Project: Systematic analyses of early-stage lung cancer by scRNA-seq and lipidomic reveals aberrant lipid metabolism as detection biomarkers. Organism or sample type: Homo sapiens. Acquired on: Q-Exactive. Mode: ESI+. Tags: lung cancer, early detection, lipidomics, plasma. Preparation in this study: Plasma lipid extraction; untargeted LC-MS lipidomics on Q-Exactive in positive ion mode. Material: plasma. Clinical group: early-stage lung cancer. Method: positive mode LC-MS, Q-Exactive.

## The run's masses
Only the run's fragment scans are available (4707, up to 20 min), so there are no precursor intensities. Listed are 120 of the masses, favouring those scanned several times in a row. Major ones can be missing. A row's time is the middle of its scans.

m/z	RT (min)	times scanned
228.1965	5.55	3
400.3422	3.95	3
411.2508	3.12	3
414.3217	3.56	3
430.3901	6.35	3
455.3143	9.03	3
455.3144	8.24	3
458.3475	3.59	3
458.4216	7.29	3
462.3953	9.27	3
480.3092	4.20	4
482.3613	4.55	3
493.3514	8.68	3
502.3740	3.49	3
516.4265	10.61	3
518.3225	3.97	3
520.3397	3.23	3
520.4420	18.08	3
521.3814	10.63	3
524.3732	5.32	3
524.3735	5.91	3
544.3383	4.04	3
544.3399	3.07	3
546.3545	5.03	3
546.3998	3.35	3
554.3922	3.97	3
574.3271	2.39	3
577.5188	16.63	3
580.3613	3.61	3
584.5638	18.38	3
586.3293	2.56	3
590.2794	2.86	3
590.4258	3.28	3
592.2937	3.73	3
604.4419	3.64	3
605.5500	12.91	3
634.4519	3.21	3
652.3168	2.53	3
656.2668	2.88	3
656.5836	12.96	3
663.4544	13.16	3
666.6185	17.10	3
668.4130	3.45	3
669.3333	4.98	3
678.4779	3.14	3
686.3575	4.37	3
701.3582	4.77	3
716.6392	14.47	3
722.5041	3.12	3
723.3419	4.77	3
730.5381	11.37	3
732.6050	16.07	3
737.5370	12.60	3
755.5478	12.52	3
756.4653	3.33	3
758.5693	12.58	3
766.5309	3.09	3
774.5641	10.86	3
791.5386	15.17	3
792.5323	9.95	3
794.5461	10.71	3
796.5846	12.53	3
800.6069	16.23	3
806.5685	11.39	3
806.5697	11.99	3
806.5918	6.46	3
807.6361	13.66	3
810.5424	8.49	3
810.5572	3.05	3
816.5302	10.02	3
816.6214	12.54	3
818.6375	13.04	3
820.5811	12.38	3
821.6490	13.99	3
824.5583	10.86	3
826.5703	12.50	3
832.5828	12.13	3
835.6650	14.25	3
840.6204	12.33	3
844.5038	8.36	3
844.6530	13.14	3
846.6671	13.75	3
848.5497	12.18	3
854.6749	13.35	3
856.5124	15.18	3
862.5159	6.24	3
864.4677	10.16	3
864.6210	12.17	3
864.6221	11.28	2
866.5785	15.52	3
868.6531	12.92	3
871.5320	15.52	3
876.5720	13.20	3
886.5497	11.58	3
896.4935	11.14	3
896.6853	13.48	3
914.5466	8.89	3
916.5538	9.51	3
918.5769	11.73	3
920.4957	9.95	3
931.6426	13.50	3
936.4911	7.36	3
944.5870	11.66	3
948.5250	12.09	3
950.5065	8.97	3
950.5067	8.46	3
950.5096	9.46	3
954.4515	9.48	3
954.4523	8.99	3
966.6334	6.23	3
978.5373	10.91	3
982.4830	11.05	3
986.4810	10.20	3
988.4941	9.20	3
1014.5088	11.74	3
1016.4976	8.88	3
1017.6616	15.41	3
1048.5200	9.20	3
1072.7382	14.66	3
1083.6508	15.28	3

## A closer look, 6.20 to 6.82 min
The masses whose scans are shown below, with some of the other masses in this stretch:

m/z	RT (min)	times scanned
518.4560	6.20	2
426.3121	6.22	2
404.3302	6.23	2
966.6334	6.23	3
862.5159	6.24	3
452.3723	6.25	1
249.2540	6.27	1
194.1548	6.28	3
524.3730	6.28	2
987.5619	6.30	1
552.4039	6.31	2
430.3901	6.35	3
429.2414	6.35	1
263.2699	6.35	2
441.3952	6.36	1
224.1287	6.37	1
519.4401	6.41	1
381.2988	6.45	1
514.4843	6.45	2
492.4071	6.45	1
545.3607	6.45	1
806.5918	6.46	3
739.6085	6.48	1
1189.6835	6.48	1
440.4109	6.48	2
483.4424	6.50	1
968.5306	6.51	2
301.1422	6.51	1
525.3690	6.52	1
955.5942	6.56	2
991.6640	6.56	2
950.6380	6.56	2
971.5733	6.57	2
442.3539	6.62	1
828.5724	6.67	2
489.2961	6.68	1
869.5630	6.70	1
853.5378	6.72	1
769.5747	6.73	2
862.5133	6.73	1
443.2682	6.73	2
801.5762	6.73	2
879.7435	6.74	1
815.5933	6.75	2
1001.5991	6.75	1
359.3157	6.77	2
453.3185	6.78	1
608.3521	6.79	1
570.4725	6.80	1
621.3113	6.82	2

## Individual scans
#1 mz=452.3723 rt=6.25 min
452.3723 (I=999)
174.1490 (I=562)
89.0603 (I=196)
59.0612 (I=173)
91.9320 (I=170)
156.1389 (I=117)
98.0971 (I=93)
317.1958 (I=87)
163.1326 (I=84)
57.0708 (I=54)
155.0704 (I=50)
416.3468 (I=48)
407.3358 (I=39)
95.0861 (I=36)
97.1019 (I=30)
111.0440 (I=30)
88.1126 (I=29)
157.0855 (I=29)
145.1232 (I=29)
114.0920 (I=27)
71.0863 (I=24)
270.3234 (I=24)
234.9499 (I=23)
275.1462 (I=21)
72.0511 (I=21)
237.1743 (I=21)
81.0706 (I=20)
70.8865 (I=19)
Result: Ion C25H51NNaO4+, likely [M+Na]+ of C25H51NO4; structure open. Class: Fatty Acyls. This ion alone may not settle the call.
Assigned peaks: 57.0708 = C4H9+; 71.0863 = C5H11+; 88.1126 = C5H14N+; 95.0861 = C7H11+; 97.1019 = C7H13+; 98.0971 = C6H12N+; 111.0440 = C6H7O2+; 114.0920 = C6H12NO+; 145.1232 = C8H17O2+; 155.0704 = C8H11O3+; 156.1389 = C9H18NO+; 163.1326 = C8H19O3+; 174.1490 = C9H20NO2+; 452.3723 = precursor

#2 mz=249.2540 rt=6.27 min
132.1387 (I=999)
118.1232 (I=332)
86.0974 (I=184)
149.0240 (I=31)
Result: Small ions: 132.1387 C7H18NO+, 118.1232 C6H16NO+. No formula scored well. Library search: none.

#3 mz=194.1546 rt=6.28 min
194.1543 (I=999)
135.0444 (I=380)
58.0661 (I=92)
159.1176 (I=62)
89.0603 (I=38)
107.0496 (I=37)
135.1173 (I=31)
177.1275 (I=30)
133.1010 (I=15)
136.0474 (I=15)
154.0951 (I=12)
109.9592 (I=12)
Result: Ion C12H20NO+, likely [M+H]+ of C12H19NO; structure open.

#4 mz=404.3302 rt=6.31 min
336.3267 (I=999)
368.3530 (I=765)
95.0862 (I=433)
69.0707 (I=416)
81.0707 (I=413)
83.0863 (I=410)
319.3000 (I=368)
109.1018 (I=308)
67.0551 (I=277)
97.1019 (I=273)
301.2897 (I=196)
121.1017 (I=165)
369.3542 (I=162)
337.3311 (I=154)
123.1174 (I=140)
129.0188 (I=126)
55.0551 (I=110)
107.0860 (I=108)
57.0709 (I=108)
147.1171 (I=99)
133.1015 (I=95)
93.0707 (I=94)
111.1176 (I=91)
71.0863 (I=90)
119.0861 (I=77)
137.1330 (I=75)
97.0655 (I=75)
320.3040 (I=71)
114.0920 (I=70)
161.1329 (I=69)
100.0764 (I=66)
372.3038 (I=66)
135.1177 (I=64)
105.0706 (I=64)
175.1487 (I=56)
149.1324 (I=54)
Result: Tentative composition C23H47ClNO2+.
Assigned peaks: 55.0551 = C4H7+; 57.0709 = C4H9+; 67.0551 = C5H7+; 69.0707 = C5H9+; 71.0863 = C5H11+; 81.0707 = C6H9+; 83.0863 = C6H11+; 93.0707 = C7H9+; 95.0862 = C7H11+; 97.0655 = C6H9O+; 97.1019 = C7H13+; 100.0764 = C5H10NO+; 105.0706 = C8H9+; 107.0860 = C8H11+; 109.1018 = C8H13+; 111.1176 = C8H15+; 114.0920 = C6H12NO+; 119.0861 = C9H11+; 121.1017 = C9H13+; 123.1174 = C9H15+; 133.1015 = C10H13+; 135.1177 = C10H15+; 137.1330 = C10H17+; 147.1171 = C11H15+; 149.1324 = C11H17+; 161.1329 = C12H17+; 175.1487 = C13H19+; 336.3267 = C22H42NO+; 368.3530 = C23H46NO2+ (HCl lost); 372.3038 = C22H43ClNO+ (CH4O lost)

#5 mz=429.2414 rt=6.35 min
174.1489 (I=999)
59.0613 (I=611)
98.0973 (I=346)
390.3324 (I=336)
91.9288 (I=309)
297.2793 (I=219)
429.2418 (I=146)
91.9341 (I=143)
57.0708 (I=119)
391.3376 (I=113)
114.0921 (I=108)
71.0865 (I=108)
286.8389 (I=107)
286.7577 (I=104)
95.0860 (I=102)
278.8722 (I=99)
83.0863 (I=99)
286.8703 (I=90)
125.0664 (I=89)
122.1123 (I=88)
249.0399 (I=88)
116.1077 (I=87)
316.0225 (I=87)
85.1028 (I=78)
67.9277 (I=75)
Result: Small ions: 98.0973 C6H12N+, 95.0860 C7H11+, 85.1028 C6H13+, 83.0863 C6H11+, 71.0865 C5H11+, 59.0613 C2H7N2+, 57.0708 C4H9+. No formula scored well. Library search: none.

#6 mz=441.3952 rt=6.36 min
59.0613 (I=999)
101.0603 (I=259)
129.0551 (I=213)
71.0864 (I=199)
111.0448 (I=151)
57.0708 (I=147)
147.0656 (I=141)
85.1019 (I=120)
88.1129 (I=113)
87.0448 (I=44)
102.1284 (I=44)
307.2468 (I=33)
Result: Ion C27H53O4+, likely [M+H]+ of C27H52O4; structure open. Class: Fatty Acyls.
Structure candidates for C27H52O4 [M+H]+, most likely first: CCCCCCCCCCCCCOC(=O)CCCCC(=O)OCCCCCCCC (in silico), p=14%; not listed, p=86%
Assigned peaks: 57.0708 = C4H9+; 71.0864 = C5H11+; 85.1019 = C6H13+; 87.0448 = C4H7O2+; 101.0603 = C5H9O2+; 111.0448 = C6H7O2+; 129.0551 = C6H9O3+; 147.0656 = C6H11O4+

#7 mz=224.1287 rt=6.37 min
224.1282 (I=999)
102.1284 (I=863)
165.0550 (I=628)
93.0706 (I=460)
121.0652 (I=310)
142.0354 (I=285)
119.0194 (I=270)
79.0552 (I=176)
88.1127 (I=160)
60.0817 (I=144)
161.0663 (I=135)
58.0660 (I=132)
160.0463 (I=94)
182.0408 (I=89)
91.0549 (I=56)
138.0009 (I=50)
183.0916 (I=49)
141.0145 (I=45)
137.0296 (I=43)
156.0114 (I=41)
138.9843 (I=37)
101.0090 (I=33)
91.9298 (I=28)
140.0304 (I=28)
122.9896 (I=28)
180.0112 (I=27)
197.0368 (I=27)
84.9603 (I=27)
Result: The ion is C12H18NO3+.
Assigned peaks: 58.0660 = C3H8N+; 60.0817 = C3H10N+; 79.0552 = C6H7+; 88.1127 = C5H14N+; 91.0549 = C7H7+; 93.0706 = C7H9+; 121.0652 = C8H9O+; 165.0550 = C9H9O3+ (C3H9N lost); 224.1282 = precursor

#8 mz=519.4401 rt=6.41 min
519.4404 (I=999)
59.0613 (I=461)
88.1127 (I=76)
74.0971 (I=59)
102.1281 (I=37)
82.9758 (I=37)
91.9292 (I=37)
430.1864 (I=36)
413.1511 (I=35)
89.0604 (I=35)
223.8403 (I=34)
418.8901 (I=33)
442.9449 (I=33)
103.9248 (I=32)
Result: The ion is C31H60NaO4+. This ion alone may not settle the call.

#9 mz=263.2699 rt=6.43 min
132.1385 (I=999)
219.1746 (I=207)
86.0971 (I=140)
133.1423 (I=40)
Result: Tentative composition C14H35N2O2+.
Assigned peaks: 86.0971 = C5H12N+; 132.1385 = C7H18NO+

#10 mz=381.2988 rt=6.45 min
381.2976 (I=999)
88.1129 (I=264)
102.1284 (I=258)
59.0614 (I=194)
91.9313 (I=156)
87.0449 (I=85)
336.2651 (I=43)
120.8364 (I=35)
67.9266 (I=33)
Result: Tentative composition C21H42NaO4+. A better scan would help confirm this.

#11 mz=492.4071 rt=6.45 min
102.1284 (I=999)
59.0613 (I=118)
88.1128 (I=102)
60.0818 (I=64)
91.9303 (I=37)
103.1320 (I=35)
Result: Tentative composition C30H54NO4+.
Assigned peaks: 60.0818 = C3H10N+; 88.1128 = C5H14N+; 102.1284 = C6H16N+

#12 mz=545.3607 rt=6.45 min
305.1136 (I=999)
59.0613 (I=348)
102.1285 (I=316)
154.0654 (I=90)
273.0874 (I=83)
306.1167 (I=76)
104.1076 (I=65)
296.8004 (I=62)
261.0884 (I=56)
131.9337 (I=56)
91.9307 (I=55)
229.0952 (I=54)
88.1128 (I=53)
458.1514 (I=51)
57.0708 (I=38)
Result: Small ions: 104.1076 C5H14NO+, 102.1285 C6H16N+, 88.1128 C5H14N+, 59.0613 C2H7N2+. Candidate ion formulas, none certain: C31H49N2O6+, score 0.09. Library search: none.

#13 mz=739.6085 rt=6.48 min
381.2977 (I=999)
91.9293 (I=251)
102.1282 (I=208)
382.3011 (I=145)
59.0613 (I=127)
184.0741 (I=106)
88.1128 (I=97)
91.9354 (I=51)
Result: Tentative composition C42H84NaO8+.
Assigned peaks: 381.2977 = C21H42NaO4+

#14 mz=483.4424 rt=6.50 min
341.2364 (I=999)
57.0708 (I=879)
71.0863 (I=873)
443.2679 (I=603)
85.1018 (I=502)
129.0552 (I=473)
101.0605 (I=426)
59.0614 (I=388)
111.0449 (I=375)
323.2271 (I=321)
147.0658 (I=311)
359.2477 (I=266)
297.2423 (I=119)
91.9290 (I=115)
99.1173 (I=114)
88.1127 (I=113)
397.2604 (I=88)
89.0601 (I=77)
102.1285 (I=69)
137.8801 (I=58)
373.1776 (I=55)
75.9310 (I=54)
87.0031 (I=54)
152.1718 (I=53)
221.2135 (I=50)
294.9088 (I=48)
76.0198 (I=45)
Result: Ion C30H59O4+, likely [M+H]+ of C30H58O4; structure open. Class: Fatty Acyls.
Structure candidates for C30H58O4 [M+H]+, most likely first: bis(10-methylundecyl) hexanedioate, CC(C)CCCCCCCCCOC(=O)CCCCC(=O)OCCCCCCCCCC(C)C, p=17%; didodecyl hexanedioate, CCCCCCCCCCCCOC(=O)CCCCC(=O)OCCCCCCCCCCCC, p=15%; bis(2-ethyldecyl) hexanedioate, CCCCCCCCC(CC)COC(=O)CCCCC(=O)OCC(CC)CCCCCCCC, p=5%; bis(2-butyloctyl) hexanedioate, CCCCCCC(CCCC)COC(=O)CCCCC(=O)OCC(CCCC)CCCCCC, p=4%; not listed, p=59%
Assigned peaks: 57.0708 = C4H9+; 71.0863 = C5H11+; 85.1018 = C6H13+; 99.1173 = C7H15+; 101.0605 = C5H9O2+; 111.0449 = C6H7O2+; 129.0552 = C6H9O3+; 147.0658 = C6H11O4+; 297.2423 = C18H33O3+

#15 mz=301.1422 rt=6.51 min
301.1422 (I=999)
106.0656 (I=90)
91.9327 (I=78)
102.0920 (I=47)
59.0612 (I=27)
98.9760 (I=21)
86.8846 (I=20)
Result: Small ions: 106.0656 C7H8N+, 59.0612 C2H7N2+. No formula scored well. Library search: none.

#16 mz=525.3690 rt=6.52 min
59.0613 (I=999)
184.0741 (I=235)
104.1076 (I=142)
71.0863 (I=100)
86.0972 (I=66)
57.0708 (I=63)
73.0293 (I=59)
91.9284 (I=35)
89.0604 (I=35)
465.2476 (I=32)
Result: Small ions: 104.1076 C5H14NO+, 86.0972 C5H12N+, 73.0293 C3H5O2+, 71.0863 C5H11+, 59.0613 C2H7N2+, 57.0708 C4H9+. Candidate ion formulas, none certain: C32H49N2O4+, score 0.20. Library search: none.

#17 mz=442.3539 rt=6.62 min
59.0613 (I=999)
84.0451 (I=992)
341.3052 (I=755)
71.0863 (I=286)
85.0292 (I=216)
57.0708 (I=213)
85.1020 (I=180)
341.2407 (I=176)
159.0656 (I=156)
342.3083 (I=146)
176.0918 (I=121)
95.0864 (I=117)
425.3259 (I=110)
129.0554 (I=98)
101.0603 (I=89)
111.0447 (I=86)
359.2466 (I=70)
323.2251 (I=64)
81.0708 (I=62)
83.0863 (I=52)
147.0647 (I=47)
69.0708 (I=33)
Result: Tentative composition C25H48NO5+.
Assigned peaks: 57.0708 = C4H9+; 71.0863 = C5H11+; 81.0708 = C6H9+; 83.0863 = C6H11+; 84.0451 = C4H6NO+; 85.0292 = C4H5O2+; 85.1020 = C6H13+; 95.0864 = C7H11+; 101.0603 = C5H9O2+; 111.0447 = C6H7O2+; 129.0554 = C6H9O3+; 147.0647 = C6H11O4+; 159.0656 = C7H11O4+; 176.0918 = C7H14NO4+; 341.3052 = C21H41O3+; 425.3259 = C25H45O5+ (NH3 lost)

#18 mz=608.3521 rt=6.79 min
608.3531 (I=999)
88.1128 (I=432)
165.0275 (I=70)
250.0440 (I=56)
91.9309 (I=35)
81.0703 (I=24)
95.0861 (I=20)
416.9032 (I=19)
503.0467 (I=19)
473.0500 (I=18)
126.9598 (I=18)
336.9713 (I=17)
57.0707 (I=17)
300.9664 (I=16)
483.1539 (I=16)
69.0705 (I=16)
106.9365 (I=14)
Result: Small ions: 88.1128 C5H14N+, 81.0703 C6H9+. No formula scored well. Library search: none.

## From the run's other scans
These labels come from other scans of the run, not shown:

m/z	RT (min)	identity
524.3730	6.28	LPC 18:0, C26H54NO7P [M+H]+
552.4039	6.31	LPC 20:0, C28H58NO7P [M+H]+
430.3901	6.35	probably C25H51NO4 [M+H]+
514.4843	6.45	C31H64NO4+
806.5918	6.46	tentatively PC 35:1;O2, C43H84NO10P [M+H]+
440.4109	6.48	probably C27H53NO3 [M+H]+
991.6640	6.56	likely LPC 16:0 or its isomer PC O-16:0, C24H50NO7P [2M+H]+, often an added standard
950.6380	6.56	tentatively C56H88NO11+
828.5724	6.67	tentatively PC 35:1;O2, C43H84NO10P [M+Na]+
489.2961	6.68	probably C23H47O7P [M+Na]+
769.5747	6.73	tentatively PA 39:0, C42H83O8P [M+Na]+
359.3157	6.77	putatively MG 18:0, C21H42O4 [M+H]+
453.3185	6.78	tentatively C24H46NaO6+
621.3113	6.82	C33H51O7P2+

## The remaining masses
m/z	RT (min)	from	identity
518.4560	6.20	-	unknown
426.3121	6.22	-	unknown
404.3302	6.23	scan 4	tentatively C23H47ClNO2+
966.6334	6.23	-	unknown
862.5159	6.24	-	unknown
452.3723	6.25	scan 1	probably C25H51NO4 [M+Na]+
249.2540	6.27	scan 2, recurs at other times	unknown (perhaps background, or a peak's tail)
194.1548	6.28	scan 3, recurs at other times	probably C12H19NO [M+H]+ (perhaps background, or a peak's tail)
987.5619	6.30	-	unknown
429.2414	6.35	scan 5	unknown
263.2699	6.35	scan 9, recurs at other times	tentatively C14H35N2O2+ (perhaps background, or a peak's tail)
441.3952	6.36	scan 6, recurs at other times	probably C27H52O4 [M+H]+ (perhaps background, or a peak's tail)
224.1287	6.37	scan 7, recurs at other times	C12H18NO3+ (perhaps background, or a peak's tail)
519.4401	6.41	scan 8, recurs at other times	probably C31H60NaO4+ (perhaps background, or a peak's tail)
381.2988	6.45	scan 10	tentatively C21H42NaO4+
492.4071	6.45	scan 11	tentatively C30H54NO4+
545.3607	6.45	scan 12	unknown
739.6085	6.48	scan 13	tentatively C42H84NaO8+
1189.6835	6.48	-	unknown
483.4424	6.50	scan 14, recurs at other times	probably C30H58O4 [M+H]+ (perhaps background, or a peak's tail)
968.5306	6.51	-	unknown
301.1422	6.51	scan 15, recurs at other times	unknown (perhaps background, or a peak's tail)
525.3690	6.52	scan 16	unknown
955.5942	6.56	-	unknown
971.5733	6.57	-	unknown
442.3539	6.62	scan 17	tentatively C25H48NO5+
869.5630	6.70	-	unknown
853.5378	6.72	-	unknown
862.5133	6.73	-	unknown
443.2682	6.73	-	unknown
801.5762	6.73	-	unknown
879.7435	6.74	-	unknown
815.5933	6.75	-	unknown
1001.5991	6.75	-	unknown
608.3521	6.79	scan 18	unknown
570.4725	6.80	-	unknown